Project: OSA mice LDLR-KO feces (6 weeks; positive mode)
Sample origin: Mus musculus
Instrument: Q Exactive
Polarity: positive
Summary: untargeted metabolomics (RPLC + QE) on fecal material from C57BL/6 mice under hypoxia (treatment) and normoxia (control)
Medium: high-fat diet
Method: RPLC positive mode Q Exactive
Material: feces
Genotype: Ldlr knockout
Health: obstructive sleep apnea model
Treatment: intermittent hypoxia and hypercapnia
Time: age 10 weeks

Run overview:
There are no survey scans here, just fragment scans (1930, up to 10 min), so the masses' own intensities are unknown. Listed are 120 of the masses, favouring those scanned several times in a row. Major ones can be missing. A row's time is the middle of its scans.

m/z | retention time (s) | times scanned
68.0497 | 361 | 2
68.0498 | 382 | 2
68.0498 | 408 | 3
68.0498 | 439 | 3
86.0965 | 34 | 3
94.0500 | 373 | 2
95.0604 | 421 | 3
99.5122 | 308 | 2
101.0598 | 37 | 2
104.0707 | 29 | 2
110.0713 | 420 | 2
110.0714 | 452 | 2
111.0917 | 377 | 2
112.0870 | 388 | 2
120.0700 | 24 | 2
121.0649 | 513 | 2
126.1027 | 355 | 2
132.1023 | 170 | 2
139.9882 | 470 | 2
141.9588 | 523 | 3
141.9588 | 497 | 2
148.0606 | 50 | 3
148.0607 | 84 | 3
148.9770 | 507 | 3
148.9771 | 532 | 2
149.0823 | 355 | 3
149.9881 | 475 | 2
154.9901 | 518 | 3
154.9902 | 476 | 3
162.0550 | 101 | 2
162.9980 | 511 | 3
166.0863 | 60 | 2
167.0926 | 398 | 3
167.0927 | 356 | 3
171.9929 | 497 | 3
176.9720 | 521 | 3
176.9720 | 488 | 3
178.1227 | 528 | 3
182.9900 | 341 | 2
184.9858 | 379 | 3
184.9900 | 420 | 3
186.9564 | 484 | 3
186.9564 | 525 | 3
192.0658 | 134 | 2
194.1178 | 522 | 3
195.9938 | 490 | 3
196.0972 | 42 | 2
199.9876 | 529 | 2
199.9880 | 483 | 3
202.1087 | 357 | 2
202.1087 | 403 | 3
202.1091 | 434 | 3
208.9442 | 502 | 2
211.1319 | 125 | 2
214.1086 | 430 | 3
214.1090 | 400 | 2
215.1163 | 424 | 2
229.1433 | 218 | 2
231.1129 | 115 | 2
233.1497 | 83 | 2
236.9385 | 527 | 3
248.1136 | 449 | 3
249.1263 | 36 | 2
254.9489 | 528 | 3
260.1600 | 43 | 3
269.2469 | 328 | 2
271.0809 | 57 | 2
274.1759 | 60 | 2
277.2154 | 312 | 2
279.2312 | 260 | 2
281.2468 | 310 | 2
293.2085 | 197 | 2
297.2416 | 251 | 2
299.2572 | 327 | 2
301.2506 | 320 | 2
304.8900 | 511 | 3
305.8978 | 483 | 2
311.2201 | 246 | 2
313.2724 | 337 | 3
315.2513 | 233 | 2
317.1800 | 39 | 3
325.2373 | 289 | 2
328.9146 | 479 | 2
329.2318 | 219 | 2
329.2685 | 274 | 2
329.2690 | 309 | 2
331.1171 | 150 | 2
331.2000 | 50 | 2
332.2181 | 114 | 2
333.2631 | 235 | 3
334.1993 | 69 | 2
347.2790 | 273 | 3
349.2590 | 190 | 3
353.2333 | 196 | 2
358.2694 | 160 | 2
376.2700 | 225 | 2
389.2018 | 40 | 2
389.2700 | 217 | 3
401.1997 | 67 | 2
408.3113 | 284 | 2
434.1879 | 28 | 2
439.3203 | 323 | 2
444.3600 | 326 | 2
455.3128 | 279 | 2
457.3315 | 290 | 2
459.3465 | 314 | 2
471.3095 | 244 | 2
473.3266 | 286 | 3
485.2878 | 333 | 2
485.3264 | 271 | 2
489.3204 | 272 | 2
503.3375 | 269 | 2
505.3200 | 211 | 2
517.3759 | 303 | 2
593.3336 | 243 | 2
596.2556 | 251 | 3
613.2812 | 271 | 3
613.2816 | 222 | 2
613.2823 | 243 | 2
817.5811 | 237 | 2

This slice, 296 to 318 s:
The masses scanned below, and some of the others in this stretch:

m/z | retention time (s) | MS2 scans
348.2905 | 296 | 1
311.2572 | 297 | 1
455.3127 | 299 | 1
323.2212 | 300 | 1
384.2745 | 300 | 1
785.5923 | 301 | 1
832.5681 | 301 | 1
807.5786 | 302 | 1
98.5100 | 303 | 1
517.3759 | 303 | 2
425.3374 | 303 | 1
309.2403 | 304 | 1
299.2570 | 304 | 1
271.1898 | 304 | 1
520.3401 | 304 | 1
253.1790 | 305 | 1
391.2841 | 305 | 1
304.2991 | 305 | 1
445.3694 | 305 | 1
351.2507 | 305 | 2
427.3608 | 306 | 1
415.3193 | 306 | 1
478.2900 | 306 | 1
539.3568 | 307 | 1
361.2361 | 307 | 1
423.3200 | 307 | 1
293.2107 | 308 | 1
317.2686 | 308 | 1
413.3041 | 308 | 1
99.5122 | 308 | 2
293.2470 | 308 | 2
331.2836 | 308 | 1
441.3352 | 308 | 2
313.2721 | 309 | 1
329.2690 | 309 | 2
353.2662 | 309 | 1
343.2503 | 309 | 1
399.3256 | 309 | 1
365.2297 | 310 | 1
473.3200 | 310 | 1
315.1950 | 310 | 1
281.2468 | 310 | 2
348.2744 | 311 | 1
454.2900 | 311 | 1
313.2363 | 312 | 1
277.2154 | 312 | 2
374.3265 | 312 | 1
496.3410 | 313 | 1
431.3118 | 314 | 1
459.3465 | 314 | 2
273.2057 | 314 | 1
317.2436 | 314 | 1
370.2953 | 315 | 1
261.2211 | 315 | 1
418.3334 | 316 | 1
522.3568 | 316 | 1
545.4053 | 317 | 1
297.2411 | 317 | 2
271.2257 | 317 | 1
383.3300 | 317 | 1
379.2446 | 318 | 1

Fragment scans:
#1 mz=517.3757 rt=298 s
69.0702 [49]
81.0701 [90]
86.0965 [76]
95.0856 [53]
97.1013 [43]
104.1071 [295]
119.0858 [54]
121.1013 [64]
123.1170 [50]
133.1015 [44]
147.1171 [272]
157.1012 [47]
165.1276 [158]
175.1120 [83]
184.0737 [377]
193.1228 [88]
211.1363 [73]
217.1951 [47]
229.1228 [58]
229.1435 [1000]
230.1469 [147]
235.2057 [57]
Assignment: Small ions: 147.1171 C11H15+, 119.0858 C9H11+, 104.1071 C5H14NO+, 95.0856 C7H11+, 86.0965 C5H12N+, 81.0701 C6H9+. Possible markers: 104.1071 (choline).

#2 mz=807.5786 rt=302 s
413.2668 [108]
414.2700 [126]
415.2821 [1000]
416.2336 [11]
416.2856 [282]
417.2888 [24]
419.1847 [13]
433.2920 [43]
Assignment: Ion formula C48H80NaO8+; adduct and structure open. Confidence 1.00. Class: Steroids and steroid derivatives.

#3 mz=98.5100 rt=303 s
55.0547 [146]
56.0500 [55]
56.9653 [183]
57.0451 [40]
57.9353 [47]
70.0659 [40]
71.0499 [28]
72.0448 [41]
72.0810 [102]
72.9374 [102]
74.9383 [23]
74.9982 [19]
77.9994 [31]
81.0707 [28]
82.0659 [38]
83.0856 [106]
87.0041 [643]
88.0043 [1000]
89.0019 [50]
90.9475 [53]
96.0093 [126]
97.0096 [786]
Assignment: Not annotated.

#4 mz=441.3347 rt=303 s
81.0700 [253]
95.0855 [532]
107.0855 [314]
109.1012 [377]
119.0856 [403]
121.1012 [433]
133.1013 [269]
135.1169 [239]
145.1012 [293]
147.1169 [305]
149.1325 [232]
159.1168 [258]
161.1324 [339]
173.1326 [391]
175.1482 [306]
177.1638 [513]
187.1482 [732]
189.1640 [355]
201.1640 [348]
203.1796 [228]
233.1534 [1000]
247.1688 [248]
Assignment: Ion formula C29H45O3+; adduct and structure open. Confidence 1.00.
Peak assignments:
  81.0700 = C6H9+
  95.0855 = C7H11+
  107.0855 = C8H11+
  109.1012 = C8H13+
  119.0856 = C9H11+
  133.1013 = C10H13+
  135.1169 = C10H15+
  145.1012 = C11H13+
  147.1169 = C11H15+
  149.1325 = C11H17+
  159.1168 = C12H15+
  161.1324 = C12H17+
  173.1326 = C13H17+
  175.1482 = C13H19+
  177.1638 = C13H21+
  187.1482 = C14H19+
  189.1640 = C14H21+
  201.1640 = C15H21+
  203.1796 = C15H23+
  233.1534 = C15H21O2+
  247.1688 = C16H23O2+

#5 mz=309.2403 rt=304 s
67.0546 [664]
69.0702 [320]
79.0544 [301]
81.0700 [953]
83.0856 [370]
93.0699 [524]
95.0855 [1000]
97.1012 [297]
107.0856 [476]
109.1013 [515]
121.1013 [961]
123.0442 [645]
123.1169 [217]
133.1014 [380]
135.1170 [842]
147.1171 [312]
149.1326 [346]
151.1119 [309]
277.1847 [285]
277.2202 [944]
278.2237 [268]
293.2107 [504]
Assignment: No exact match. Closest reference: FA 18:1;O methyl ester ([M+H-H2O]+ 295.2632), shifted by +13.9793 (+O -H2). That gives C19H33O3+. Probably CH2 oxidized to a carbonyl; the site is not known. The formula is firmer than the structure.
Peak assignments:
  67.0546 = C5H7+
  69.0702 = C5H9+
  79.0544 = C6H7+
  81.0700 = C6H9+
  83.0856 = C6H11+
  93.0699 = C7H9+
  95.0855 = C7H11+
  97.1012 = C7H13+
  107.0856 = C8H11+
  109.1013 = C8H13+
  123.1169 = C9H15+
  133.1014 = C10H13+
  135.1170 = C10H15+
  147.1171 = C11H15+
  149.1326 = C11H17+
  151.1119 = C10H15O+

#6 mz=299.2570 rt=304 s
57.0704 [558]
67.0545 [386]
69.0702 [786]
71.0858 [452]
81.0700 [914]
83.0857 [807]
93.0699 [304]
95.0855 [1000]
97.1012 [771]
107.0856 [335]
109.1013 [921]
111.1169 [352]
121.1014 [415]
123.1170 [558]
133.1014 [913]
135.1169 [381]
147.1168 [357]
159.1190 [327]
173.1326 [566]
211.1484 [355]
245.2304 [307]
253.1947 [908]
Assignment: Ion formula C18H35O3+; adduct and structure open. Confidence 1.00. Class: Fatty Acyls.
Peak assignments:
  57.0704 = C4H9+
  67.0545 = C5H7+
  69.0702 = C5H9+
  71.0858 = C5H11+
  81.0700 = C6H9+
  83.0857 = C6H11+
  93.0699 = C7H9+
  95.0855 = C7H11+
  97.1012 = C7H13+
  107.0856 = C8H11+
  109.1013 = C8H13+
  111.1169 = C8H15+
  123.1170 = C9H15+
  133.1014 = C10H13+
  135.1169 = C10H15+
  147.1168 = C11H15+

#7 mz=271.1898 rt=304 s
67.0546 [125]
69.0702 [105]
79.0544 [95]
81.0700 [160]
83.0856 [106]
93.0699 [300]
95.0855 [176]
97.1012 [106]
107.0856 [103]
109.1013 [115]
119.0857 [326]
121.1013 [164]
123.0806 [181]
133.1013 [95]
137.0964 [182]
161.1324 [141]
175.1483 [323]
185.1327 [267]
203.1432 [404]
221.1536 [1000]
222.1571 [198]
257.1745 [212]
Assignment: Tentatively the lipid FA 14:2;O2 methyl ester (C15H26O4, [M+H]+). Confidence 0.52.
Peak assignments:
  67.0546 = C5H7+
  69.0702 = C5H9+
  79.0544 = C6H7+
  81.0700 = C6H9+
  83.0856 = C6H11+
  93.0699 = C7H9+
  95.0855 = C7H11+
  97.1012 = C7H13+
  107.0856 = C8H11+
  109.1013 = C8H13+
  119.0857 = C9H11+
  123.0806 = C8H11O+
  133.1013 = C10H13+
  137.0964 = C9H13O+
  161.1324 = C12H17+
  175.1483 = C13H19+
  185.1327 = C14H17+
  203.1432 = C14H19O+
  221.1536 = C14H21O2+
  257.1745 = C14H25O4+ loss of CH2

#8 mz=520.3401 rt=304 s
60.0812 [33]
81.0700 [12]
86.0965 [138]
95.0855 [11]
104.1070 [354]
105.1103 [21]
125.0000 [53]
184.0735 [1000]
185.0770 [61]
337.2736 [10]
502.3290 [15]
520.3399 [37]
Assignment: Fragments are those of a lysophosphatidylcholine. Mass fits LPC 18:2, C26H50NO7P, as [M+H]+. Double-bond position and branching are not determined.
Peak assignments:
  86.0965 = C5H12N+
  104.1070 = C5H14NO+
  125.0000 = C2H6O4P+
  184.0735 = C5H15NO4P+
  520.3399 = C26H51NO7P+ (precursor)

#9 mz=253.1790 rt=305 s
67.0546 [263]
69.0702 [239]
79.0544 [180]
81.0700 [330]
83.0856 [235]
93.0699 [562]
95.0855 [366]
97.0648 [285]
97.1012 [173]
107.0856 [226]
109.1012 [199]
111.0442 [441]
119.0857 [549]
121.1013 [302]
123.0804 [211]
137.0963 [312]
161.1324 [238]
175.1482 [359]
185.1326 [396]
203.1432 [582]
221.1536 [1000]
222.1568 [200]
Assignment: Appears at about the same time as scan 7, and together they fit one molecule, C15H26O4, as [M+H]+ there and [M+H-H2O]+ here. That would make the ion C15H25O3+.
Peak assignments:
  67.0546 = C5H7+
  69.0702 = C5H9+
  79.0544 = C6H7+
  81.0700 = C6H9+
  83.0856 = C6H11+
  93.0699 = C7H9+
  95.0855 = C7H11+
  97.0648 = C6H9O+
  97.1012 = C7H13+
  107.0856 = C8H11+
  109.1012 = C8H13+
  111.0442 = C6H7O2+
  119.0857 = C9H11+
  123.0804 = C8H11O+
  137.0963 = C9H13O+
  161.1324 = C12H17+ loss of C3H8O3
  175.1482 = C13H19+ loss of C2H6O3
  185.1326 = C14H17+
  203.1432 = C14H19O+
  221.1536 = C14H21O2+ loss of CH4O

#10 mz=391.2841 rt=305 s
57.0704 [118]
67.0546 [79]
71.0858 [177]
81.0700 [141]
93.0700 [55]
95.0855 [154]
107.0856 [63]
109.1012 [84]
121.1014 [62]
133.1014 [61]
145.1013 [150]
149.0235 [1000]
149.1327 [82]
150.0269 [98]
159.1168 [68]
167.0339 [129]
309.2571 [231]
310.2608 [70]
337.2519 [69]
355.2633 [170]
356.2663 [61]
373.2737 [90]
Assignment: Ion formula C24H39O4+; adduct and structure open. Confidence 1.00.
Peak assignments:
  57.0704 = C4H9+
  67.0546 = C5H7+
  71.0858 = C5H11+
  81.0700 = C6H9+
  93.0700 = C7H9+
  95.0855 = C7H11+
  107.0856 = C8H11+
  109.1012 = C8H13+
  133.1014 = C10H13+
  145.1013 = C11H13+
  149.0235 = C8H5O3+
  149.1327 = C11H17+
  159.1168 = C12H15+
  167.0339 = C8H7O4+
  309.2571 = C23H33+
  337.2519 = C24H33O+ loss of 3 H2O
  355.2633 = C24H35O2+ loss of 2 H2O
  373.2737 = C24H37O3+ loss of H2O

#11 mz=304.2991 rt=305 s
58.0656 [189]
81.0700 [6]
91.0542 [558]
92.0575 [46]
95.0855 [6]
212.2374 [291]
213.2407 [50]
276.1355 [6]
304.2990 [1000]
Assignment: Benzododecinium, CCCCCCCCCCCC[N+](C)(C)Cc1ccccc1 or a close isomer (C21H38N, [M]+). Confidence 0.96.
Peak assignments:
  58.0656 = C3H8N+
  91.0542 = C7H7+
  212.2374 = C14H30N+ loss of C7H8
  304.2990 = C21H38N+ (precursor)

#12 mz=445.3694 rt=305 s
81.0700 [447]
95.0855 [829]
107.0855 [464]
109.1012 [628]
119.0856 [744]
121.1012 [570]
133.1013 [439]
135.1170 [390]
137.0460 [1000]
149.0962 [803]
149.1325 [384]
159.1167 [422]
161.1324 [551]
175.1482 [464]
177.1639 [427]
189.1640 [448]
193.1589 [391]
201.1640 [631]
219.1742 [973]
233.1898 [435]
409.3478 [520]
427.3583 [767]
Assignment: Ion C29H49O3+, likely [M+H]+ of C29H48O3; structure open. Confidence 0.85.
Peak assignments:
  81.0700 = C6H9+
  95.0855 = C7H11+
  107.0855 = C8H11+
  109.1012 = C8H13+
  119.0856 = C9H11+
  133.1013 = C10H13+
  135.1170 = C10H15+
  149.0962 = C10H13O+
  149.1325 = C11H17+
  159.1167 = C12H15+
  161.1324 = C12H17+
  175.1482 = C13H19+
  177.1639 = C13H21+
  189.1640 = C14H21+
  193.1589 = C13H21O+
  201.1640 = C15H21+
  219.1742 = C15H23O+
  233.1898 = C16H25O+
  409.3478 = C29H45O+ loss of 2 H2O
  427.3583 = C29H47O2+ loss of H2O

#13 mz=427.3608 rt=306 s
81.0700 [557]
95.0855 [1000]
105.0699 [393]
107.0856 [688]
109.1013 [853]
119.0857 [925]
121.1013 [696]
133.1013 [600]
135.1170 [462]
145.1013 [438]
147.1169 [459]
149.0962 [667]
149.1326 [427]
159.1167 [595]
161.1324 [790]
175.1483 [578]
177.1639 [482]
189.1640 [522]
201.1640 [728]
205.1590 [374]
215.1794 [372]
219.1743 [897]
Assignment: Comes out with scan 12, and the two masses fit one molecule, C29H48O3, as [M+H]+ there and [M+H-H2O]+ here. Without that clue: Tentative formulas, best first: C23H47N4O3+, score 0.52. If right, neutral C23H46N4O3, [M+H]+. If C23H47N4O3+: fragments: 219.1743 C15H23O+, 215.1794 C16H23+, 205.1590 C14H21O+, 201.1640 C15H21+, 189.1640 C14H21+, 177.1639 C13H21+, 175.1483 C13H19+, 161.1324 C12H17+, 159.1167 C12H15+, 149.1326 C11H17+, 149.0962 C10H13O+, 147.1169 C11H15+, 145.1013 C11H13+, 135.1170 C10H15+, 133.1013 C10H13+, 119.0857 C9H11+, 109.1013 C8H13+, 107.0856 C8H11+, 105.0699 C8H9+, 95.0855 C7H11+, 81.0700 C6H9+.

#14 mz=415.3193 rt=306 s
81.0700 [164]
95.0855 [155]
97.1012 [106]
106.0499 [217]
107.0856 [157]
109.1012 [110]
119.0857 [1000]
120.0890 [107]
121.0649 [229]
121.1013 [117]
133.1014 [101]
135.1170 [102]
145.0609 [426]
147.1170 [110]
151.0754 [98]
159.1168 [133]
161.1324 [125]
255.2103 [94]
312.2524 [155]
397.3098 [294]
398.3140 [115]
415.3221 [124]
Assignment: Ion formula C27H43O3+; adduct and structure open. Confidence 1.00.
Peak assignments:
  81.0700 = C6H9+
  95.0855 = C7H11+
  97.1012 = C7H13+
  107.0856 = C8H11+
  109.1012 = C8H13+
  119.0857 = C9H11+
  121.0649 = C8H9O+
  133.1014 = C10H13+
  135.1170 = C10H15+
  147.1170 = C11H15+
  151.0754 = C9H11O2+
  159.1168 = C12H15+
  161.1324 = C12H17+
  255.2103 = C19H27+
  397.3098 = C27H41O2+ loss of H2O
  415.3221 = C27H43O3+ (precursor)

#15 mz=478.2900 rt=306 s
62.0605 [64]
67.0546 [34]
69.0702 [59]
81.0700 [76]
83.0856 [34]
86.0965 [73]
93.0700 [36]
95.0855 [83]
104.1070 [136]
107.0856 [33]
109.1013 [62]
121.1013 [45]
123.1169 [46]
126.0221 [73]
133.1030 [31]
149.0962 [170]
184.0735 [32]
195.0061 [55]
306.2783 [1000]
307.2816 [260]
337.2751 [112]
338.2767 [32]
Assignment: Ion C23H45NO7P+, likely [M+H]+ of C23H44NO7P; structure open. Confidence 0.89.
Peak assignments:
  62.0605 = C2H8NO+
  69.0702 = C5H9+
  81.0700 = C6H9+
  86.0965 = C5H12N+
  95.0855 = C7H11+
  104.1070 = C5H14NO+
  109.1013 = C8H13+
  123.1169 = C9H15+
  149.0962 = C10H13O+
  195.0061 = C5H8O6P+
  306.2783 = C20H36NO+
  337.2751 = C21H37O3+
Possible structures for C23H44NO7P [M+H]+ (probability):
  GP-NAE 18:2, CCCCCC=CCC=CCCCCCCCC(=O)NCCOP(=O)(O)OCC(O)CO: 0.48
  CCCCCC=CCC=CCCCCCCCC(=O)C(CN)OP(=O)(O)OCC(O)CO: 0.05
  none of these: 0.47

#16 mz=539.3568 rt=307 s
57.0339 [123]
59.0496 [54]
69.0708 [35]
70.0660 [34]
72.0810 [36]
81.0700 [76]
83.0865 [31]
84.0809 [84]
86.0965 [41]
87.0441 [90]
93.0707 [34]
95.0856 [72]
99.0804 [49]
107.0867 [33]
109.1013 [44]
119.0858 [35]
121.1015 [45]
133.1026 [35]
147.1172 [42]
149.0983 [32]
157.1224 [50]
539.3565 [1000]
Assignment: Small ions: 147.1172 C11H15+, 119.0858 C9H11+, 109.1013 C8H13+, 107.0867 C8H11+, 95.0856 C7H11+, 93.0707 C7H9+, 87.0441 C4H7O2+, 86.0965 C5H12N+, 84.0809 C5H10N+, 83.0865 C6H11+, 81.0700 C6H9+, 72.0810 C4H10N+, 70.0660 C4H8N+, 69.0708 C5H9+, 59.0496 C3H7O+, 57.0339 C3H5O+. Possible markers: 86.0965 (leucine or isoleucine immonium), 84.0809 (lysine or pipecolate immonium), 70.0660 (proline immonium).

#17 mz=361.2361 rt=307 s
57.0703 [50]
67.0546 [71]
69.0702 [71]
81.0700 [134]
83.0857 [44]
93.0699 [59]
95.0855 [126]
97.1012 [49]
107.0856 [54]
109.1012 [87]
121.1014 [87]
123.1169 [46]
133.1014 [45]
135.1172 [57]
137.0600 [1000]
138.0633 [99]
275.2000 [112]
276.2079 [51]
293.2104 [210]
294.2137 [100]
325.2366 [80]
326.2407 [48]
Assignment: Ion formula C22H33O4+; adduct and structure open. Confidence 0.99.
Peak assignments:
  57.0703 = C4H9+
  67.0546 = C5H7+
  69.0702 = C5H9+
  81.0700 = C6H9+
  83.0857 = C6H11+
  93.0699 = C7H9+
  95.0855 = C7H11+
  97.1012 = C7H13+
  107.0856 = C8H11+
  109.1012 = C8H13+
  123.1169 = C9H15+
  133.1014 = C10H13+
  135.1172 = C10H15+
  137.0600 = C8H9O2+
  275.2000 = C18H27O2+ loss of C4H6O2
  293.2104 = C18H29O3+ loss of C4H4O

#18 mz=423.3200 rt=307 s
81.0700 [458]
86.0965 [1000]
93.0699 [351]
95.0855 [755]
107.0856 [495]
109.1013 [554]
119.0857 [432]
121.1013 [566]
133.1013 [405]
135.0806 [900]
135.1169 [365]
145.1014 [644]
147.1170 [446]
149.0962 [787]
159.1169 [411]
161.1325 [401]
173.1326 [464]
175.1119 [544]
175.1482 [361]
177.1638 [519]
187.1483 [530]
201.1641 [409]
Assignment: Tentative formulas, best first: C24H43N2O4+, score 0.84. If right, neutral C24H42N2O4, [M+H]+. If C24H43N2O4+: fragment formulas: 201.1641 C15H21+, 187.1483 C14H19+, 177.1638 C13H21+, 175.1482 C13H19+, 175.1119 C12H15O+, 173.1326 C13H17+, 161.1325 C12H17+, 159.1169 C12H15+, 149.0962 C10H13O+, 147.1170 C11H15+, 145.1014 C11H13+, 135.1169 C10H15+, 135.0806 C9H11O+, 133.1013 C10H13+, 119.0857 C9H11+, 109.1013 C8H13+, 107.0856 C8H11+, 95.0855 C7H11+, 93.0699 C7H9+, 86.0965 C5H12N+, 81.0700 C6H9+.

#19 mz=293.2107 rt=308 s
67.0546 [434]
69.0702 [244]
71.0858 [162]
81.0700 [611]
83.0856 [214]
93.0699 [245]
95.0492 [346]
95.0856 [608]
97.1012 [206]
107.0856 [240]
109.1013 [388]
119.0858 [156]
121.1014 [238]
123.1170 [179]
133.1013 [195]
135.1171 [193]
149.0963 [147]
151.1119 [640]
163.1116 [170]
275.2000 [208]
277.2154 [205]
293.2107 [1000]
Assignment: Ion formula C18H29O3+; adduct and structure open. Confidence 1.00.
Peak assignments:
  67.0546 = C5H7+
  69.0702 = C5H9+
  71.0858 = C5H11+
  81.0700 = C6H9+
  83.0856 = C6H11+
  93.0699 = C7H9+
  95.0492 = C6H7O+
  95.0856 = C7H11+
  97.1012 = C7H13+
  107.0856 = C8H11+
  109.1013 = C8H13+
  119.0858 = C9H11+
  123.1170 = C9H15+
  133.1013 = C10H13+
  135.1171 = C10H15+
  149.0963 = C10H13O+
  151.1119 = C10H15O+
  163.1116 = C11H15O+
  275.2000 = C18H27O2+ loss of H2O
  293.2107 = C18H29O3+ (precursor)

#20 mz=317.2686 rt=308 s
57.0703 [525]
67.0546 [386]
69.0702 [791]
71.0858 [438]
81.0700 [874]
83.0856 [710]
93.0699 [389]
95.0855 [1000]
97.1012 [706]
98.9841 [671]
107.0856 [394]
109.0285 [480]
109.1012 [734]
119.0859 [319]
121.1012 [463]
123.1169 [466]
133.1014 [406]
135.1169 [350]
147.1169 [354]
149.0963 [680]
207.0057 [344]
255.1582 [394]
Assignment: Tentatively 9,10-Dihydroxystearic acid, CCCCCCCCC(O)C(O)CCCCCCCC(=O)O or a related isomer (C18H36O4, [M+H]+). Confidence 0.51.
Peak assignments:
  57.0703 = C4H9+
  67.0546 = C5H7+
  69.0702 = C5H9+
  71.0858 = C5H11+
  81.0700 = C6H9+
  83.0856 = C6H11+
  93.0699 = C7H9+
  95.0855 = C7H11+
  97.1012 = C7H13+
  107.0856 = C8H11+
  109.1012 = C8H13+
  119.0859 = C9H11+
  123.1169 = C9H15+
  133.1014 = C10H13+
  135.1169 = C10H15+
  147.1169 = C11H15+
  149.0963 = C10H13O+

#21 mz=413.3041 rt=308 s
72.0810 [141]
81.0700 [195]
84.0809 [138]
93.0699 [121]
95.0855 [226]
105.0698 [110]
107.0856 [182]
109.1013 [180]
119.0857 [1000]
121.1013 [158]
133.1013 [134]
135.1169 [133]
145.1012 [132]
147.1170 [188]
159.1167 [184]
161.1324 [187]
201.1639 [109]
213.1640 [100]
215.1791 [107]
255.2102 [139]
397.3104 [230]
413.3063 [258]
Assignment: Small ions: 161.1324 C12H17+, 159.1167 C12H15+, 147.1170 C11H15+, 145.1012 C11H13+, 135.1169 C10H15+, 133.1013 C10H13+, 119.0857 C9H11+, 109.1013 C8H13+, 107.0856 C8H11+, 105.0698 C8H9+, 95.0855 C7H11+, 93.0699 C7H9+, 84.0809 C5H10N+, 81.0700 C6H9+, 72.0810 C4H10N+.

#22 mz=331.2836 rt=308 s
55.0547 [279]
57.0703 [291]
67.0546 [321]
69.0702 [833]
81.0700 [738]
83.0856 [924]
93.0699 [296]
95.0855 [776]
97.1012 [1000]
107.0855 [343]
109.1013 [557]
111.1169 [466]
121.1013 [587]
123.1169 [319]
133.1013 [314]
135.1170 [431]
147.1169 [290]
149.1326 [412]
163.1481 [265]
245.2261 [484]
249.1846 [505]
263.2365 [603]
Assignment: Ion C19H39O4+, likely [M+H]+ of C19H38O4; structure open. Confidence 1.00. Class: Fatty Acyls.
Peak assignments:
  55.0547 = C4H7+
  57.0703 = C4H9+
  67.0546 = C5H7+
  69.0702 = C5H9+
  81.0700 = C6H9+
  83.0856 = C6H11+
  93.0699 = C7H9+
  95.0855 = C7H11+
  97.1012 = C7H13+
  107.0855 = C8H11+
  109.1013 = C8H13+
  111.1169 = C8H15+
  123.1169 = C9H15+
  133.1013 = C10H13+
  135.1170 = C10H15+
  147.1169 = C11H15+
  149.1326 = C11H17+
  163.1481 = C12H19+
  245.2261 = C18H29+
  263.2365 = C18H31O+
Possible structures for C19H38O4 [M+H]+ (probability):
  methyl 9,18-dihydroxyoctadecanoate, COC(=O)CCCCCCCC(O)CCCCCCCCCO: 0.18
  methyl 10,18-dihydroxyoctadecanoate, COC(=O)CCCCCCCCC(O)CCCCCCCCO: 0.16
  methyl 9,10-dihydroxyoctadecanoate, CCCCCCCCC(O)C(O)CCCCCCCC(=O)OC: 0.04
  none of these: 0.62

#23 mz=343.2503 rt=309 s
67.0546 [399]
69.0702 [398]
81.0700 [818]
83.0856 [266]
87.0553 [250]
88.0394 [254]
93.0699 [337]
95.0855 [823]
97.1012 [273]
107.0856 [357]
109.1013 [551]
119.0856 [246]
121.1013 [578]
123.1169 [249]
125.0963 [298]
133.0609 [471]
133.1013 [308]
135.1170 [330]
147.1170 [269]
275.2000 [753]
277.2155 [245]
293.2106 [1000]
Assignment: Ion C19H35O5+, likely [M+H]+ of C19H34O5; structure open. Confidence 0.89.
Peak assignments:
  67.0546 = C5H7+
  69.0702 = C5H9+
  81.0700 = C6H9+
  83.0856 = C6H11+
  93.0699 = C7H9+
  95.0855 = C7H11+
  97.1012 = C7H13+
  107.0856 = C8H11+
  109.1013 = C8H13+
  119.0856 = C9H11+
  123.1169 = C9H15+
  125.0963 = C8H13O+
  133.1013 = C10H13+
  135.1170 = C10H15+
  147.1170 = C11H15+
  275.2000 = C18H27O2+
  277.2155 = C18H29O2+
  293.2106 = C18H29O3+
Possible structures for C19H34O5 [M+H]+ (probability):
  13-Hydroxy-9-methoxy-10-oxo-11-octadecenoic acid, CCCCCC(O)C=CC(=O)C(CCCCCCCC(=O)O)OC: 0.09
  none of these: 0.91

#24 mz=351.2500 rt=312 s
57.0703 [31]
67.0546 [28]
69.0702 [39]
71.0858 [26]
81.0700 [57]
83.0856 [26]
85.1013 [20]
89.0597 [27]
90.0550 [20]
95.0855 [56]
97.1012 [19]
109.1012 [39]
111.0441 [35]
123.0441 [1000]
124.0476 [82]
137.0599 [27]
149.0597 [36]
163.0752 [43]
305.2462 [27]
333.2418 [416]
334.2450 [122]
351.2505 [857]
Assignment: Ion C19H36NaO4+, likely [M+Na]+ of C19H36O4; structure open. This ion alone may not settle the call. Confidence 0.88.
Peak assignments:
  81.0700 = C6H9+
  95.0855 = C7H11+
  123.0441 = C7H7O2+
  333.2418 = C19H34NaO3+ loss of H2O
  351.2505 = C19H36NaO4+ (precursor)

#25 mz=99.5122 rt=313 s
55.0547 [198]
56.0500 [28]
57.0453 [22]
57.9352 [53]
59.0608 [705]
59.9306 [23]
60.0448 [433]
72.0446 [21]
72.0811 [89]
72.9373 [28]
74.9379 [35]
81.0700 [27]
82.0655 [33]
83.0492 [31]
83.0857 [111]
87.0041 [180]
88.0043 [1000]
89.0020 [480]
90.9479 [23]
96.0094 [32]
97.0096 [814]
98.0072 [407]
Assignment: No confident match or formula.

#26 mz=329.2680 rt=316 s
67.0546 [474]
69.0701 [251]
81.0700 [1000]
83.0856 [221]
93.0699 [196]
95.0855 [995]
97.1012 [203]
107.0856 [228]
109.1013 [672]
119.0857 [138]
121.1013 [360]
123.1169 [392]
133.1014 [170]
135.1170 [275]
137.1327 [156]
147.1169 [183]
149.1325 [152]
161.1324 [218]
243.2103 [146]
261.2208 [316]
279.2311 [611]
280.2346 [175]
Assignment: Elutes with scan 24, and the two masses fit one molecule, C19H36O4, as [M+Na]+ there and [M+H]+ here. That would make the ion C19H37O4+.
Peak assignments:
  67.0546 = C5H7+
  69.0701 = C5H9+
  81.0700 = C6H9+
  83.0856 = C6H11+
  93.0699 = C7H9+
  95.0855 = C7H11+
  97.1012 = C7H13+
  107.0856 = C8H11+
  109.1013 = C8H13+
  119.0857 = C9H11+
  123.1169 = C9H15+
  133.1014 = C10H13+
  135.1170 = C10H15+
  137.1327 = C10H17+
  147.1169 = C11H15+
  149.1325 = C11H17+
  161.1324 = C12H17+
  243.2103 = C18H27+
  261.2208 = C18H29O+
  279.2311 = C18H31O2+

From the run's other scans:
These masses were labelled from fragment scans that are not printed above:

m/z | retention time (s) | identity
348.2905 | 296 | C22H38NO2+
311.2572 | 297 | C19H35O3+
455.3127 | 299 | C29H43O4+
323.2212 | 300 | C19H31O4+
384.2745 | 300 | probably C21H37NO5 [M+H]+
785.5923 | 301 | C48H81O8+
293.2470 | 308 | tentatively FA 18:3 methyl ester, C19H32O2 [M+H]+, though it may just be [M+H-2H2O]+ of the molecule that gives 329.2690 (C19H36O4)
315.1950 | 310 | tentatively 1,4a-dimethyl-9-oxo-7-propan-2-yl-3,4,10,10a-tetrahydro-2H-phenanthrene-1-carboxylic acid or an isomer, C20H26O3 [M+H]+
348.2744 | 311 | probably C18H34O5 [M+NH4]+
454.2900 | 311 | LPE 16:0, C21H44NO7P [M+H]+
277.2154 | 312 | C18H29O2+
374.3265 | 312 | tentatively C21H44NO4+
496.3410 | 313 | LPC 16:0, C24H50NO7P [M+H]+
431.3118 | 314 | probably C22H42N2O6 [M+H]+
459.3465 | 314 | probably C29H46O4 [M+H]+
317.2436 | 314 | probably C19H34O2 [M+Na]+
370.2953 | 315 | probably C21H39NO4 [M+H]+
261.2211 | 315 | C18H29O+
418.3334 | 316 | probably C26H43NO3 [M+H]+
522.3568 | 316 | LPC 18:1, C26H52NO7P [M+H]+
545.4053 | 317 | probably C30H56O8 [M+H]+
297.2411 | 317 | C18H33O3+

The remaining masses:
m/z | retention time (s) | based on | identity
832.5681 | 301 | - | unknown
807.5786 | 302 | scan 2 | C48H80NaO8+
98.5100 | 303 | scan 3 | unknown
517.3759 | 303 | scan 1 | unknown
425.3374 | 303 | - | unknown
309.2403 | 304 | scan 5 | C19H33O3+
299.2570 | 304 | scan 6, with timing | probably [M+H-H2O]+ of the molecule that gives 317.2686 (tentatively 9,10-Dihydroxystearic acid or an isomer)
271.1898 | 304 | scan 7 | tentatively FA 14:2;O2 methyl ester, C15H26O4 [M+H]+
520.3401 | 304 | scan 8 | LPC 18:2, C26H50NO7P [M+H]+
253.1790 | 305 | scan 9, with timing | probably [M+H-H2O]+ of the molecule that gives 271.1898 (tentatively FA 14:2;O2 methyl ester)
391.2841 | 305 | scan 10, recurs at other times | C24H39O4+ (perhaps background, or a peak's tail)
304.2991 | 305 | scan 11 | Benzododecinium or an isomer, C21H38N [M]+, usually a lab contaminant
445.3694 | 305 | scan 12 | probably C29H48O3 [M+H]+
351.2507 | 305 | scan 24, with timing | probably [M+Na]+ of the molecule that gives 329.2690 (C19H36O4)
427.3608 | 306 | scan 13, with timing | probably [M+H-H2O]+ of the molecule that gives 445.3694 (C29H48O3)
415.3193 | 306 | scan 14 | C27H43O3+
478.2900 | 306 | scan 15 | probably C23H44NO7P [M+H]+
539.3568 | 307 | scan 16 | unknown
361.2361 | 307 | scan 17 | C22H33O4+
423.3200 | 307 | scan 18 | unknown
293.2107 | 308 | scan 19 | C18H29O3+
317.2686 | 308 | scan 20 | tentatively 9,10-Dihydroxystearic acid or an isomer, C18H36O4 [M+H]+
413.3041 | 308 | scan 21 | unknown
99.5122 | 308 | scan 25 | unknown
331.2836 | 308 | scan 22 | probably C19H38O4 [M+H]+
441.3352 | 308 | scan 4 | C29H45O3+
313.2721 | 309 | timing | probably [M+H-H2O]+ of the molecule that gives 331.2836 (C19H38O4)
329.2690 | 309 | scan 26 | probably C19H36O4 [M+H]+
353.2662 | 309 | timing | probably [M+Na]+ of the molecule that gives 331.2836 (C19H38O4)
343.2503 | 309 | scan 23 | probably C19H34O5 [M+H]+
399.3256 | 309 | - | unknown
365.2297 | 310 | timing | probably [M+Na]+ of the molecule that gives 343.2503 (C19H34O5)
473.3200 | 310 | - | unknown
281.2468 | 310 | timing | probably [M+H-2H2O]+ of the molecule that gives 317.2686 (tentatively 9,10-Dihydroxystearic acid or an isomer)
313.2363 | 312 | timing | probably [M+H-H2O]+ of the molecule that gives 348.2744 (C18H34O5)
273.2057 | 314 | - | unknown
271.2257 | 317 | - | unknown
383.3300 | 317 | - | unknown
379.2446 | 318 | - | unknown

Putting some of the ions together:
- At 304 s, 2 masses probably come from one molecule, tentatively FA 14:2;O2 methyl ester (C15H26O4): 271.1898 [M+H]+ and 253.1790 [M+H-H2O]+.
- At 305 s, 2 masses probably come from one molecule, C29H48O3: 445.3694 [M+H]+ and 427.3608 [M+H-H2O]+.
- At 308 s, 3 masses probably come from one molecule, tentatively 9,10-Dihydroxystearic acid or an isomer (C18H36O4): 317.2686 [M+H]+, 299.2570 [M+H-H2O]+ and 281.2468 [M+H-2H2O]+.
- At 308 s, 3 masses probably come from one molecule, C19H38O4: 331.2836 [M+H]+, 353.2662 [M+Na]+ and 313.2721 [M+H-H2O]+.
- At 309 s, 2 masses probably come from one molecule, C19H36O4: 329.2690 [M+H]+ and 351.2507 [M+Na]+.
- At 309 s, 2 masses probably come from one molecule, C19H34O5: 343.2503 [M+H]+ and 365.2297 [M+Na]+.
- At 311 s, 2 masses probably come from one molecule, C18H34O5: 348.2744 [M+NH4]+ and 313.2363 [M+H-H2O]+.